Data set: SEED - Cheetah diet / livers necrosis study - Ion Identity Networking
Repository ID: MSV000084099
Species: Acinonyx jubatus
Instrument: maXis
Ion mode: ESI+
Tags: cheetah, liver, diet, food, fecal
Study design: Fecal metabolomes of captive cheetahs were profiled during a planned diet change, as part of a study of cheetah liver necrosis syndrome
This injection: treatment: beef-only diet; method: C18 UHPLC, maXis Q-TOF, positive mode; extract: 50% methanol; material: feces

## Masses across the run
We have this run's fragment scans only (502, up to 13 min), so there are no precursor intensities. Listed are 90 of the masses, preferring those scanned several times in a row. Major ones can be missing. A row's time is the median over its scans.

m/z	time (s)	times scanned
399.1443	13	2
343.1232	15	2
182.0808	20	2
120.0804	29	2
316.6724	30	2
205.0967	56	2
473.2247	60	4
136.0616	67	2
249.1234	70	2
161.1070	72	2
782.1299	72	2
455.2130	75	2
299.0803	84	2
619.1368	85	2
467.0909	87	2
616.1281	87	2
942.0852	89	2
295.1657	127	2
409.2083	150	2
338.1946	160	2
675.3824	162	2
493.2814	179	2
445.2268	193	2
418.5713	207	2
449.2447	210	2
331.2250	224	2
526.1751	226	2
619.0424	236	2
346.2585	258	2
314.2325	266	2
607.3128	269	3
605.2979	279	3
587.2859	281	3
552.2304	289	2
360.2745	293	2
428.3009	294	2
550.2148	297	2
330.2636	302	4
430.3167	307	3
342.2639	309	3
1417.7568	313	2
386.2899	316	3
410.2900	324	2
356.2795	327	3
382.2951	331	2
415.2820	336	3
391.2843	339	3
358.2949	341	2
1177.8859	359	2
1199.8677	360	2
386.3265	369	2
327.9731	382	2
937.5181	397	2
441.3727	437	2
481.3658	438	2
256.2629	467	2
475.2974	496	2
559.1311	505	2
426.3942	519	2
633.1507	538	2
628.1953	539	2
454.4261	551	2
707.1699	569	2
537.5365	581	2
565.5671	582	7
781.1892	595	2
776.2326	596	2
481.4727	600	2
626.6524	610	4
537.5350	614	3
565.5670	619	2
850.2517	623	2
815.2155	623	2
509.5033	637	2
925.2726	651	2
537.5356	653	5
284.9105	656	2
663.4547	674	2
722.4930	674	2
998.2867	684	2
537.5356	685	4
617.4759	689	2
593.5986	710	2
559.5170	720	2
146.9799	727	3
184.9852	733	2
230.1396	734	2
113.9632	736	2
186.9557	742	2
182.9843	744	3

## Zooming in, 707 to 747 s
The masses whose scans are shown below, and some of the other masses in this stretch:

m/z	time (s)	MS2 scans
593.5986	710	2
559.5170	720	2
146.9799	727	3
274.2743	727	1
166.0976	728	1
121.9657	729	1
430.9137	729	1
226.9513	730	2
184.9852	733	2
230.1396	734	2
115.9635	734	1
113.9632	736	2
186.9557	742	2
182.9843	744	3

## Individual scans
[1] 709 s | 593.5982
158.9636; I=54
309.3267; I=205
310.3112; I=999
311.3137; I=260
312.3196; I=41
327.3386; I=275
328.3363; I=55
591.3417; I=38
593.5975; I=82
Best ion formula, uncertain: C38H77N2O2+. The call may need more than this one scan.

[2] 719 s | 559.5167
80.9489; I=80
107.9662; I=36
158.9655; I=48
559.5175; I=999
Likely inorganic or metal-containing ion. (p = 0.80)

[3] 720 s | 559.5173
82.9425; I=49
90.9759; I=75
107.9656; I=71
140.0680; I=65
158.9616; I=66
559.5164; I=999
Likely inorganic or metal-containing ion. (p = 0.65)

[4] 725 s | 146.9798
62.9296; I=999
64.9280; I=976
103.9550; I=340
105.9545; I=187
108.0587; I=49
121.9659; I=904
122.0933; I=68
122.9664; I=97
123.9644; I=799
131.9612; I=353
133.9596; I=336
Likely inorganic or metal-containing ion. (p = 0.80)

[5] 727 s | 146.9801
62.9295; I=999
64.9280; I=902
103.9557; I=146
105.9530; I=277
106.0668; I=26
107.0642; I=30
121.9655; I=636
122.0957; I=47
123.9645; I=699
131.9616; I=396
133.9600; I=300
Likely inorganic or metal-containing ion. (p = 0.80)

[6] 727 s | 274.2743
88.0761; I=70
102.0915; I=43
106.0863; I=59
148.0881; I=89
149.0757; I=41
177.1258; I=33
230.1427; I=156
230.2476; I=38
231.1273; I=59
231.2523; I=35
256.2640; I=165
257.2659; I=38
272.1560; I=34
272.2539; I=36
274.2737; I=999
The ion is C16H36NO2+.

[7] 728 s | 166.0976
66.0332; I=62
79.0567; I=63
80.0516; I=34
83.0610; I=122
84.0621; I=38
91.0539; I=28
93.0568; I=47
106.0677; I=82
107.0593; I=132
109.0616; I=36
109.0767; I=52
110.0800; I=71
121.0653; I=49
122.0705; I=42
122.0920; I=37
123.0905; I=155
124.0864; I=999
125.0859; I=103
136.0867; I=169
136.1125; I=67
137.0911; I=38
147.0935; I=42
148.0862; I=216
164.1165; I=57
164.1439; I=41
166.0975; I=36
Ion C8H12N3O+, likely [M+H]+ of C8H11N3O; structure open. This scan alone may not settle the call. (p = 0.82).
Assigned peaks: m/z 166.0975 C8H12N3O+ (precursor) | m/z 148.0862 C8H10N3+ (H2O lost) | m/z 136.0867 C7H10N3+ (CH2O lost) | m/z 124.0864 C6H10N3+ (C2H2O lost) | m/z 123.0905 C7H11N2+ (HNCO lost) | m/z 122.0705 C6H8N3+ (C2H4O lost) | m/z 107.0593 C6H7N2+ (C2H5NO lost) | m/z 83.0610 C4H7N2+ (C4H5NO lost) | m/z 66.0332 C4H4N+

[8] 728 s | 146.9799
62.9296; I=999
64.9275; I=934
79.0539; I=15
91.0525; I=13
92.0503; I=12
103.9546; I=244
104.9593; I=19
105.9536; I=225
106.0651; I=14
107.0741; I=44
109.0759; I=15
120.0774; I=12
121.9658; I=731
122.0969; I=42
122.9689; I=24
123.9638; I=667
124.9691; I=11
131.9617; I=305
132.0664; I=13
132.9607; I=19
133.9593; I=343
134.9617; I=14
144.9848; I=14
Likely inorganic or metal-containing ion. (p = 0.80)

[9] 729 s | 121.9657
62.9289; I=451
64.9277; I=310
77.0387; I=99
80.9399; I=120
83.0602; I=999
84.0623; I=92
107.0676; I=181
Likely inorganic or metal-containing ion. This scan alone may not settle the call. (p = 0.78)

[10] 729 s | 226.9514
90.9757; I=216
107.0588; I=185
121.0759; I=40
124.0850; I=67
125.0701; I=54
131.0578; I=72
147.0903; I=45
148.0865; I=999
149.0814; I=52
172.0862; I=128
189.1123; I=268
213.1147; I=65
Likely salt cluster ion. This scan alone may not settle the call. (p = 0.78)

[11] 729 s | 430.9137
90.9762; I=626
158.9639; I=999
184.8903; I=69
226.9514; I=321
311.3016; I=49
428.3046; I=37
Likely salt cluster ion. (p = 0.84)

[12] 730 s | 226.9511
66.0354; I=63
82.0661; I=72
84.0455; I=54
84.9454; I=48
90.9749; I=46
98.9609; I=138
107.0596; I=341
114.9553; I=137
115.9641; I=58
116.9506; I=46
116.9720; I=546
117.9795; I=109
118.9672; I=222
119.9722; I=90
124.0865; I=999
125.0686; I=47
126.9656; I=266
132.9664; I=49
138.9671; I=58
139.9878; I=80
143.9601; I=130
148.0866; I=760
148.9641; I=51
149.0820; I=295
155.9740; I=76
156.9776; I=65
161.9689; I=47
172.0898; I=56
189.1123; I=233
Likely salt cluster ion. This scan alone may not settle the call. (p = 0.78)

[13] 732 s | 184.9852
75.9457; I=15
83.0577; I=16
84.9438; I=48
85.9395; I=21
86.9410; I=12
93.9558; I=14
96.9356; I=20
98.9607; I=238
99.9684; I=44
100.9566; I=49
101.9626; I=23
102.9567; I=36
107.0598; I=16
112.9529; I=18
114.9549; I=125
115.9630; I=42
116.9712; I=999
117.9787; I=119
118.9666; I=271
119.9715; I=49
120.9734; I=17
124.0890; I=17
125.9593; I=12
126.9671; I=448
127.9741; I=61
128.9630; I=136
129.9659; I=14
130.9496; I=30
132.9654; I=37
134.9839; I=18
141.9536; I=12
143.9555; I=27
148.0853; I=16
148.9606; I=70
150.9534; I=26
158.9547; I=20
Likely inorganic or metal-containing ion. (p = 0.80)

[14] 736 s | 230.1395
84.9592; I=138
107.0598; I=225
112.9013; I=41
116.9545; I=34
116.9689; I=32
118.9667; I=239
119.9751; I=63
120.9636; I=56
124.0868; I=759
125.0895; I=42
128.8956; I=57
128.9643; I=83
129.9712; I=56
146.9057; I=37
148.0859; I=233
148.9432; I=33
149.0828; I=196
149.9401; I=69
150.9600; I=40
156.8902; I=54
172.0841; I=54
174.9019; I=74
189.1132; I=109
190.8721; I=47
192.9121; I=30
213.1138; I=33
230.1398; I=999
Best ion formula, uncertain: C12H16N5+. This scan alone may not settle the call. (p = 0.81).
Assigned peaks: m/z 230.1398 C12H16N5+ (precursor) | m/z 213.1138 C12H13N4+ (NH3 lost) | m/z 189.1132 C10H13N4+ (C2H3N lost) | m/z 148.0859 C8H10N3+ (C4H6N2 lost) | m/z 124.0868 C6H10N3+ | m/z 107.0598 C6H7N2+

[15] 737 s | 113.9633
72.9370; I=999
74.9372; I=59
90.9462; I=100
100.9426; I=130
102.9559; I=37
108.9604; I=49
Likely inorganic or metal-containing ion. (p = 0.80)

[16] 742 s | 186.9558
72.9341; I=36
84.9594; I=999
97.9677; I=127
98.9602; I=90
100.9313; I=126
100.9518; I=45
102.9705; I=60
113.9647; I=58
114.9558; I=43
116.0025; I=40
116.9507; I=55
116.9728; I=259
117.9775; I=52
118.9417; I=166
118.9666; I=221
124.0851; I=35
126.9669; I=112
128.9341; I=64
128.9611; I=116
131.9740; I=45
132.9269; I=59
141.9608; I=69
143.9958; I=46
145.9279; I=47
Likely inorganic or metal-containing ion. (p = 0.80)

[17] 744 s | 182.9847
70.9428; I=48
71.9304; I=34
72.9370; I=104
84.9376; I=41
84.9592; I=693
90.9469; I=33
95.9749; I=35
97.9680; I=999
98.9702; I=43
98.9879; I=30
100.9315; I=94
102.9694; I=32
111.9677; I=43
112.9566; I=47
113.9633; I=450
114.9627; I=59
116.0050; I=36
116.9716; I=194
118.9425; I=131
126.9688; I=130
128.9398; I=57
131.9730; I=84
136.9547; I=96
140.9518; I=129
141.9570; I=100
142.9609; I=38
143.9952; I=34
Likely inorganic or metal-containing ion. (p = 0.80)

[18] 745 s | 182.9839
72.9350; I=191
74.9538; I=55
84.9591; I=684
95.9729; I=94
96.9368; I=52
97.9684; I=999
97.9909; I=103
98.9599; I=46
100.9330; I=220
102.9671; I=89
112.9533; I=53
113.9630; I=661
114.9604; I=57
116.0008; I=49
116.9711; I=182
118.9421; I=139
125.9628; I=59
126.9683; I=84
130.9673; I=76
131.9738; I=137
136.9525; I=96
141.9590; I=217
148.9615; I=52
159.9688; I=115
Likely inorganic or metal-containing ion. (p = 0.80)

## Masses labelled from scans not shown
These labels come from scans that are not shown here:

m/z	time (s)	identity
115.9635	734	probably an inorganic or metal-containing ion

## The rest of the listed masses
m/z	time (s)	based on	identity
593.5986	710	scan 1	tentatively C38H77N2O2+
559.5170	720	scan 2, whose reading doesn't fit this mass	unlabelled
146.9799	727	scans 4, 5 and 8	probably an inorganic or metal-containing ion
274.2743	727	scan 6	probably C16H36NO2+
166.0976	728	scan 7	probably C8H11N3O [M+H]+
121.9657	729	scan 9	probably an inorganic or metal-containing ion
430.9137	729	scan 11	probably a salt cluster ion
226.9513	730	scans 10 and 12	probably a salt cluster ion
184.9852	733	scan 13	probably an inorganic or metal-containing ion
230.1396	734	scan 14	tentatively C12H16N5+
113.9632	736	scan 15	probably an inorganic or metal-containing ion
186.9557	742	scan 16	probably an inorganic or metal-containing ion
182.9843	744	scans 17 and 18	probably an inorganic or metal-containing ion